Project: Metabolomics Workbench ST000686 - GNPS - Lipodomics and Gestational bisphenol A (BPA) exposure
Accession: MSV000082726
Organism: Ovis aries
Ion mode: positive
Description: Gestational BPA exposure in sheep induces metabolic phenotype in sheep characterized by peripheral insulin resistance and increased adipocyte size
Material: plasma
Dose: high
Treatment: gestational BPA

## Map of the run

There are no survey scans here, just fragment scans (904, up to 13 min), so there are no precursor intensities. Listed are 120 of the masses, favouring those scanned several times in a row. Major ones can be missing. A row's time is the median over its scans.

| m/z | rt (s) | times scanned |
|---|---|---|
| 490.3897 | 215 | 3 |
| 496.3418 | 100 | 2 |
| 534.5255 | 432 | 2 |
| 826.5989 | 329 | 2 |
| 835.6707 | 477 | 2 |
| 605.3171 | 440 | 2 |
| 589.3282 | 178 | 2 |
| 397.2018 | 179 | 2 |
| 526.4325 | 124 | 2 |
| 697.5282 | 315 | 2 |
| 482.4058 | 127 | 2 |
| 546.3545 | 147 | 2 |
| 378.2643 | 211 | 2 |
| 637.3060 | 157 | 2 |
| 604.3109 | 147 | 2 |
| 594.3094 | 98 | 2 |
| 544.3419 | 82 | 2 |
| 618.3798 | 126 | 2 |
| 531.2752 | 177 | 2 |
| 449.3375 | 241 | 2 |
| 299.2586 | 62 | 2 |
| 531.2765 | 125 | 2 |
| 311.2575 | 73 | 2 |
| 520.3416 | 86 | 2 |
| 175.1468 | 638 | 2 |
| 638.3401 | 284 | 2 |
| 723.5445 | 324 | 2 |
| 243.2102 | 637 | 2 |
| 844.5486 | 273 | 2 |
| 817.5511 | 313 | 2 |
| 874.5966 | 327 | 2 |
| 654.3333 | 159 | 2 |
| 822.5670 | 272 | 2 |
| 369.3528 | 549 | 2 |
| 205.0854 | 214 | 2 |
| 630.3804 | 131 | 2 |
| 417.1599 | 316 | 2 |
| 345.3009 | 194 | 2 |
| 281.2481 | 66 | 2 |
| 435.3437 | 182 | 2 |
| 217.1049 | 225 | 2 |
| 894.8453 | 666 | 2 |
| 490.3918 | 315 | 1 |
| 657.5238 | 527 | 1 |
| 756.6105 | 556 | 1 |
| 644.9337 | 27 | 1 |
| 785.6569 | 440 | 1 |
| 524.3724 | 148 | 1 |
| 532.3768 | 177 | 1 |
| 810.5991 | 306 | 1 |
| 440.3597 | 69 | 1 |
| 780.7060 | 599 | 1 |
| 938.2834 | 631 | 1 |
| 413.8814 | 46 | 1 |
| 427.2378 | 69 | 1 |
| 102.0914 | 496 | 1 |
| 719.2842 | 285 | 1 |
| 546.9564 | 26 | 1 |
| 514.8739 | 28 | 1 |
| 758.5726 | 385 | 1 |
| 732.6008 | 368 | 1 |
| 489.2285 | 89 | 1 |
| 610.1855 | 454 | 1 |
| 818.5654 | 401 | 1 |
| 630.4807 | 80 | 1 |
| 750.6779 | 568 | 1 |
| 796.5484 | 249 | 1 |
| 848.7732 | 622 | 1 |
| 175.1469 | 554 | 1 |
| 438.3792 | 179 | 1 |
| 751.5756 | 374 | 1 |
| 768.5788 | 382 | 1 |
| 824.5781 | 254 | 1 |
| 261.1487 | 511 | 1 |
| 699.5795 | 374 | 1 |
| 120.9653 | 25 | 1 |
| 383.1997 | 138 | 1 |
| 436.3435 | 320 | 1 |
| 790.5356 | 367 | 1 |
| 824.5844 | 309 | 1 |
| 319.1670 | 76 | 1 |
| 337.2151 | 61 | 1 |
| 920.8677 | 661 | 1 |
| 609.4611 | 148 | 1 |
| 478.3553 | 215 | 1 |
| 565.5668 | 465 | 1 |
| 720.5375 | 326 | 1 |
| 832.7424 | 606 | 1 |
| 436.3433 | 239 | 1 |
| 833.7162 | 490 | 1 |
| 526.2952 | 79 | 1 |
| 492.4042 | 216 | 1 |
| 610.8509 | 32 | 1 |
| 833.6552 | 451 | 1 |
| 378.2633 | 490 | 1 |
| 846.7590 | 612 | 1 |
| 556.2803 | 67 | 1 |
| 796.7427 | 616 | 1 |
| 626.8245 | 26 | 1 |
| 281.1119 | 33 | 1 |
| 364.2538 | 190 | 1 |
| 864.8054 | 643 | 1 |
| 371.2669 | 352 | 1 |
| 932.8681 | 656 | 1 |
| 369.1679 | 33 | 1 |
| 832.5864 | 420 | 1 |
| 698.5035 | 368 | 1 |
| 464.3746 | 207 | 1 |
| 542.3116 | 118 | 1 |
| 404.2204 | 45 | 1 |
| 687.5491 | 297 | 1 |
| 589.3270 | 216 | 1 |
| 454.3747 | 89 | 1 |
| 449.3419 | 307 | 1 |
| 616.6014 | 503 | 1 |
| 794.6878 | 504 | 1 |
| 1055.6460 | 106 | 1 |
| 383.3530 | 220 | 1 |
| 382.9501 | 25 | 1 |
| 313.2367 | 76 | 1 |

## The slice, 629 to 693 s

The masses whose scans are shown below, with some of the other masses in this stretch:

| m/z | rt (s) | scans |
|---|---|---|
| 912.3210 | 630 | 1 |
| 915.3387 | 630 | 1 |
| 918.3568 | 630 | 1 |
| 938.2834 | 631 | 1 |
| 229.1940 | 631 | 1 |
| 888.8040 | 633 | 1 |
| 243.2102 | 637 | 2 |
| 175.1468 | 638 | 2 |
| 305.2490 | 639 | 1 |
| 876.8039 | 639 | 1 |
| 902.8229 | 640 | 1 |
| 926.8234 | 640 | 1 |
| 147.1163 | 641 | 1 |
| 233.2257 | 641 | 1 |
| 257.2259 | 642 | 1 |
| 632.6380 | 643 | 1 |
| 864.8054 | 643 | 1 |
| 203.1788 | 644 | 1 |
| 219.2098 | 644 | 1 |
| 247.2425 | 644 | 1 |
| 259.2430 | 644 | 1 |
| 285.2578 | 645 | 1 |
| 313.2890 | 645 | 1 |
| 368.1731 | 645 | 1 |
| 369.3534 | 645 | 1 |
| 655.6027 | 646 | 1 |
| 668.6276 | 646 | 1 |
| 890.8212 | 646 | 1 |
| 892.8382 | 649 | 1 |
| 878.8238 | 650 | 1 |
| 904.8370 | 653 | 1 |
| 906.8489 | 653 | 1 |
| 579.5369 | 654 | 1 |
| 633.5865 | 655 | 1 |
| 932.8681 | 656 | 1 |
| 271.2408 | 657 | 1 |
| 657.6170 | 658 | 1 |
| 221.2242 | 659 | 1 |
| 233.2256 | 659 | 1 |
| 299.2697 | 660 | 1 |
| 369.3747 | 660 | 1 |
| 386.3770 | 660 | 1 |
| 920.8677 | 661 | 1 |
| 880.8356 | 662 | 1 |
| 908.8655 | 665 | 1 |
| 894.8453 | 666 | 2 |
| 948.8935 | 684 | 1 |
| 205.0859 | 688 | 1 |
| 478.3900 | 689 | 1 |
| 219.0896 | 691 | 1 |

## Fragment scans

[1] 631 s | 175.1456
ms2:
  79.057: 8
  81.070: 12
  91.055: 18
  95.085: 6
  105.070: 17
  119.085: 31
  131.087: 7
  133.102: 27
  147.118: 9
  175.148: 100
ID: Fragments with one fitting formula: 81.070 C6H9+.

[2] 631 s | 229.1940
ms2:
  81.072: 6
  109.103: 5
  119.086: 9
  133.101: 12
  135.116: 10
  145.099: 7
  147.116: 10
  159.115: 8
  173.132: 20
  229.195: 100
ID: Fragments: 173.132 C13H17+, 133.101 C10H13+. Composition C17H25+; not identified further. Confidence 0.99.

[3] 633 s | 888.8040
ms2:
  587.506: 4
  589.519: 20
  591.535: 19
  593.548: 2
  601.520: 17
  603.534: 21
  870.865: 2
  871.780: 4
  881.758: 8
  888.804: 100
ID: Assigned ions: 603.534 C39H71O4+, 589.519 C38H69O4+. triacylglycerol; TG 53:3; C56H102O6; [M+NH4]+.

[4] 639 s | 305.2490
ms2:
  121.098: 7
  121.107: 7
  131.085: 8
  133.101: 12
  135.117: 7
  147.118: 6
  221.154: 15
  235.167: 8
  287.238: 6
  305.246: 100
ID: Fragment formulas: 287.238 C20H31O+, 221.154 C14H21O2+, 147.118 C11H15+, 135.117 C10H15+, 133.101 C10H13+, 131.085 C10H11+. Composition C20H33O2+; not identified further. Confidence 1.00.

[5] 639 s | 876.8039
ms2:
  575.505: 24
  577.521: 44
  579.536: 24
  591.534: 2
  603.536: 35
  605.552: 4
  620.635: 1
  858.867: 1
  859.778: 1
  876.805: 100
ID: Peaks explained: 605.552 C39H73O4+, 603.536 C39H71O4+, 591.534 C38H71O4+, 579.536 C37H71O4+, 577.521 C37H69O4+, 575.505 C37H67O4+. [M+NH4]+ of TG 52:2, C55H102O6 (rule-based lipid annotation). Sum composition; the individual chains are not resolved.

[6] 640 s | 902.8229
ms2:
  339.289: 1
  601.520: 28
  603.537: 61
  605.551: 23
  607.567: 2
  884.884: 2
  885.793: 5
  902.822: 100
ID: Assigned product ions: 885.793 C57H105O6+, 605.551 C39H73O4+, 603.537 C39H71O4+, 601.520 C39H69O4+. triacylglycerol; TG 54:3; C57H104O6; [M+NH4]+. Sum composition; the individual chains are not resolved.

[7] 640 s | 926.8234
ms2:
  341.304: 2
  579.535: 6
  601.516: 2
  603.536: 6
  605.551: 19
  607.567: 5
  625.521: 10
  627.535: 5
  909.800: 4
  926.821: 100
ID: Assigned ions: 625.521 C41H69O4+, 605.551 C39H73O4+, 603.536 C39H71O4+, 579.535 C37H71O4+. Level 3: TG 56:5 | C59H104O6 | [M+NH4]+.

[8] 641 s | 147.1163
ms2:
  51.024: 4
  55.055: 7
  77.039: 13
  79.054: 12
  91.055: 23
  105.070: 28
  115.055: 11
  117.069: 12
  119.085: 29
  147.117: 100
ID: Assigned product ions: 119.085 C9H11+, 105.070 C8H9+, 91.055 C7H7+, 77.039 C6H5+. Composition C11H15+; not identified further. Confidence 1.00.

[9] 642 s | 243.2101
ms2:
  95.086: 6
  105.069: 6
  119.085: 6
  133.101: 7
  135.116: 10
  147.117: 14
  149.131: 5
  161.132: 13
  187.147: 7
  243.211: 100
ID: Composition C18H27+; not identified further. Confidence 1.00.

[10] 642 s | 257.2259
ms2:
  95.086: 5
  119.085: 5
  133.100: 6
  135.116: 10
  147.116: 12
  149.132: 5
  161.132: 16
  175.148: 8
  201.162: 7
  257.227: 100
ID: Assigned product ions: 201.162 C15H21+, 175.148 C13H19+, 161.132 C12H17+, 147.116 C11H15+, 135.116 C10H15+, 133.100 C10H13+. Composition C19H29+; not identified further. Confidence 1.00.
Chance of each structure:
  Androstane-3,17-diol, CC12CCC3C(CCC4CC(O)CCC43C)C1CCC2O as [M+H-2H2O]+: 17%
  CC12CCCC1C1CC=C3CC(O)CCC3(C)C1CC2 as [M+H-H2O]+: 9%
  CC12CCCC=C1CCC1C2CCC2(C)C(O)CCC12 as [M+H-H2O]+: 9%
  something else: 65%

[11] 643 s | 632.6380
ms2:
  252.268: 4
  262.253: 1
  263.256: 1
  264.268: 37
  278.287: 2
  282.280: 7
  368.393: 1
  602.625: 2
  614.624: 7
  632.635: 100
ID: Fragment formulas: 614.624 C42H80NO+, 602.625 C41H80NO+, 282.280 C18H36NO+, 264.268 C18H34N+, 252.268 C17H34N+. Cer 18:1;O2/24:0, C42H83NO3, [M+H-H2O]+; ceramide by its class-specific fragments. Double-bond positions are not determined.

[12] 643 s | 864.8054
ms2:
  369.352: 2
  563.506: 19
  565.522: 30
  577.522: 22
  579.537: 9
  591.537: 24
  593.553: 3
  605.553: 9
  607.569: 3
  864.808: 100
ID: Assigned product ions: 591.537 C38H71O4+, 565.522 C36H69O4+. Lipid: TG 51:1 (C54H102O6, [M+NH4]+).

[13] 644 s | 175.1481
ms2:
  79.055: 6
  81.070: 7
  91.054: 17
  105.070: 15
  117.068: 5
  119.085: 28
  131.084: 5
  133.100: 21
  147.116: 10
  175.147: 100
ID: Fragments: 133.100 C10H13+, 119.085 C9H11+. Composition C13H19+; not identified further. Confidence 1.00.

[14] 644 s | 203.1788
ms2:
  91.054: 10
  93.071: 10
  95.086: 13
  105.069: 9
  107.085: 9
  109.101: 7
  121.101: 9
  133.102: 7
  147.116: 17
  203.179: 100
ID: Composition C15H23+; not identified further. Confidence 0.92.

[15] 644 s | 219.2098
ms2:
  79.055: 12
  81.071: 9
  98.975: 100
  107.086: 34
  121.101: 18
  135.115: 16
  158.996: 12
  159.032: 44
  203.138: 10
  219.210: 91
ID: Assigned ions: 121.101 C9H13+, 107.086 C8H11+. Ion formula probably C16H27+.

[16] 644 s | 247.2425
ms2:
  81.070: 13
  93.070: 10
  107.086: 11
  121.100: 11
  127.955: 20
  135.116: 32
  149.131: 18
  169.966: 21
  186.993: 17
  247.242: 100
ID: Composition C18H31+; not identified further. Confidence 0.91.

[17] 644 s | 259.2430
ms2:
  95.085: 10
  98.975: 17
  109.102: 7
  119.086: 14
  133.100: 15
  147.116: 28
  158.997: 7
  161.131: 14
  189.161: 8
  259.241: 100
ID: Assigned product ions: 147.116 C11H15+, 133.100 C10H13+. Composition C19H31+; not identified further. Confidence 0.95.

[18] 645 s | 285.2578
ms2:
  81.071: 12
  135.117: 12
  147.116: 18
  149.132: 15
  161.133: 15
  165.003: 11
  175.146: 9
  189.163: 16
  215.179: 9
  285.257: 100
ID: Assigned ions: 189.163 C14H21+, 161.133 C12H17+, 149.132 C11H17+, 147.116 C11H15+. [M+H-2H2O]+ of C21H36O2; best candidate, uncertain: pregnanediol, CC(O)C1CCC2C3CCC4CC(O)CCC4(C)C3CCC12C. Confidence 0.51.
Chance of each structure for C21H36O2 [M+H-2H2O]+:
  pregnanediol, CC(O)C1CCC2C3CCC4CC(O)CCC4(C)C3CCC12C: 51%
  something else: 49%

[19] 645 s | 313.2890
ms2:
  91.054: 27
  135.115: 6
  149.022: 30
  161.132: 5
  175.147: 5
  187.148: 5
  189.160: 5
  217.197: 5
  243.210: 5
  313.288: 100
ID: Unknown.

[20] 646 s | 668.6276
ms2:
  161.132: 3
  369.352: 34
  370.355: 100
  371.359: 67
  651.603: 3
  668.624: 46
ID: Ion formula probably C41H82NO5+. This spectrum alone may not be enough to confirm it.

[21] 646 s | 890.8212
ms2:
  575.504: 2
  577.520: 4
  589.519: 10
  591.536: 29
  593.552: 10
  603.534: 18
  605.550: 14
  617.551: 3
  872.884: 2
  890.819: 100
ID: Fragment formulas: 605.550 C39H73O4+, 603.534 C39H71O4+, 591.536 C38H71O4+, 589.519 C38H69O4+. [M+NH4]+ of TG 53:2, C56H104O6 (rule-based lipid annotation).

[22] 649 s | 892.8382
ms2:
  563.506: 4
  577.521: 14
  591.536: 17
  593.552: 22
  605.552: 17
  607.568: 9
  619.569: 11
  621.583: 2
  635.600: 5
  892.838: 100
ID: Assigned product ions: 605.552 C39H73O4+, 593.552 C38H73O4+, 591.536 C38H71O4+. Level 3: TG 53:1 | C56H106O6 | [M+NH4]+.

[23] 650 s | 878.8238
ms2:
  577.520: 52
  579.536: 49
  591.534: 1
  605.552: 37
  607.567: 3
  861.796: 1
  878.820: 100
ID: [M+NH4]+ of TG 52:1, C55H104O6 (rule-based lipid annotation).

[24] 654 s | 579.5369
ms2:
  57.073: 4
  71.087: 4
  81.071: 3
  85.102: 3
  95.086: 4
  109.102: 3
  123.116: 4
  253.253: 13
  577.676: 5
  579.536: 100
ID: Peaks explained: 253.253 C17H33O+, 123.116 C9H15+, 95.086 C7H11+. Ion formula probably C37H71O4+.

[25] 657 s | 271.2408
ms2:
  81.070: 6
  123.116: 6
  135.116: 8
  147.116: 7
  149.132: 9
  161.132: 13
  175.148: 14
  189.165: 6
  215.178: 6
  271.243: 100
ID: Losses from the precursor: C4H8 to 215.178. Fragments: 215.178 C16H23+, 175.148 C13H19+, 161.132 C12H17+, 149.132 C11H17+, 147.116 C11H15+, 135.116 C10H15+. Ion formula probably C20H31+. Confidence 0.80.

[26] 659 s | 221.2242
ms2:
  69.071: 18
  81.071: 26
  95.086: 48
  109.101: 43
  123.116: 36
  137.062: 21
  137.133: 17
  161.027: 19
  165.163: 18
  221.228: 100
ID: Not annotated.

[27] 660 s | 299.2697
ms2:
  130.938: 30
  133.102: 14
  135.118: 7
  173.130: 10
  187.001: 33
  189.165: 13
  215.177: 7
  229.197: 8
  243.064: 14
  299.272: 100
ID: Unassigned.

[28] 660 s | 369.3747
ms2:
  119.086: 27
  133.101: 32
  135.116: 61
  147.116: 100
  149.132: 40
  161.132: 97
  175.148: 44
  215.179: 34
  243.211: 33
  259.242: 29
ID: Fragments with one fitting formula: 119.086 C9H11+. Tentative formulas, best first: C24H49O2+ 0.37.

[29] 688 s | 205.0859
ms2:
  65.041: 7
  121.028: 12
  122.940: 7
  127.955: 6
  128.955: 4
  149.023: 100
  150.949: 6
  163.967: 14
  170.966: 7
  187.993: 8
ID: Losses from the precursor: C4H8 to 149.023. Fragment formulas: 149.023 C8H5O3+, 121.028 C7H5O2+. [M+H-H2O]+ of C12H14O4; probably Monobutyl phthalate, CCCCOC(=O)c1ccccc1C(=O)O or a near isomer. Confidence 0.82.
Chance of each structure for C12H14O4 [M+H-H2O]+:
  Monobutyl phthalate, CCCCOC(=O)c1ccccc1C(=O)O: 39%
  something else: 61%

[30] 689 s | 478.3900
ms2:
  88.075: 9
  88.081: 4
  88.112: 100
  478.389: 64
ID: Ion formula probably C29H52NO4+. A better scan would help confirm this. Confidence 0.86.

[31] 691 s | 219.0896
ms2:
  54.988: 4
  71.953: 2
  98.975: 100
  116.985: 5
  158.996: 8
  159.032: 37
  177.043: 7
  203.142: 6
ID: Likely metal adduct ion. Confidence 0.71.

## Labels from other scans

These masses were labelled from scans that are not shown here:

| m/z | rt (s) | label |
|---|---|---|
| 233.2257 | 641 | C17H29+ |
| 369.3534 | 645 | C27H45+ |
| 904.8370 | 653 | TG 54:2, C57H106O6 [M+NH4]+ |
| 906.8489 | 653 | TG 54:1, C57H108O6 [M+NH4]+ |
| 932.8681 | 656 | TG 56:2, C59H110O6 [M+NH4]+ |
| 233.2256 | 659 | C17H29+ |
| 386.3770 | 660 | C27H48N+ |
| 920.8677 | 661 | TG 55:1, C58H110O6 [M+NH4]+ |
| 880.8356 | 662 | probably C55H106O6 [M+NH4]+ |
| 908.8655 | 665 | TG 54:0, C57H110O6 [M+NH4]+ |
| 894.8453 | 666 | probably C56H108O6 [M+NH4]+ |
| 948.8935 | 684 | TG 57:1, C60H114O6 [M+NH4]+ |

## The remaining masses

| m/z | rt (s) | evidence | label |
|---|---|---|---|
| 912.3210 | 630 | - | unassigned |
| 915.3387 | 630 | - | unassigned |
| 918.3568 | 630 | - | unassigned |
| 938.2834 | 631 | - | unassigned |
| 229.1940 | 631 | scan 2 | C17H25+ |
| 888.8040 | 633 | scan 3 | TG 53:3, C56H102O6 [M+NH4]+ |
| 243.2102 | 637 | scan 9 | C18H27+ |
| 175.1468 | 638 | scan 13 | C13H19+ |
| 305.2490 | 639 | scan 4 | C20H33O2+ |
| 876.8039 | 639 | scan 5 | TG 52:2, C55H102O6 [M+NH4]+ |
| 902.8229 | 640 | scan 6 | TG 54:3, C57H104O6 [M+NH4]+ |
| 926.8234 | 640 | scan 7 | TG 56:5, C59H104O6 [M+NH4]+ |
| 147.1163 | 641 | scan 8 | C11H15+ |
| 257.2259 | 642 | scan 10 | C19H29+ |
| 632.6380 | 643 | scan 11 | Cer 18:1;O2/24:0, C42H83NO3 [M+H-H2O]+ |
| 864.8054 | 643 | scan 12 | TG 51:1, C54H102O6 [M+NH4]+ |
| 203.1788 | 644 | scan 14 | C15H23+ |
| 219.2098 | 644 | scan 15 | tentatively C16H27+ |
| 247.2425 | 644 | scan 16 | C18H31+ |
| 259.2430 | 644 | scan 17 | C19H31+ |
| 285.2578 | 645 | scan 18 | tentatively pregnanediol, C21H36O2 [M+H-2H2O]+ |
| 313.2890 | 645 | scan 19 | unassigned |
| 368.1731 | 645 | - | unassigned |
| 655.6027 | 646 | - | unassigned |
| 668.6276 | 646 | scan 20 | tentatively C41H82NO5+ |
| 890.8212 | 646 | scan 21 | TG 53:2, C56H104O6 [M+NH4]+ |
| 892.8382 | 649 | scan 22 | TG 53:1, C56H106O6 [M+NH4]+ |
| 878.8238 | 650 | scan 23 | TG 52:1, C55H104O6 [M+NH4]+ |
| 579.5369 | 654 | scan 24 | tentatively C37H71O4+ |
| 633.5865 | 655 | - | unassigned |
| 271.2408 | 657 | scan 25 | tentatively C20H31+ |
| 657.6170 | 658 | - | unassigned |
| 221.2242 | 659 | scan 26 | unassigned |
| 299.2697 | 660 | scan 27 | unassigned |
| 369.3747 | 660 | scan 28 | unassigned |
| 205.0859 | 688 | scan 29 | likely Monobutyl phthalate or an isomer, C12H14O4 [M+H-H2O]+, usually a lab contaminant |
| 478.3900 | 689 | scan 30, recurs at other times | tentatively C29H52NO4+ (perhaps background, or a peak's tail) |
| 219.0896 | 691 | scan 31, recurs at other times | probably a metal adduct ion (perhaps background, or a peak's tail) |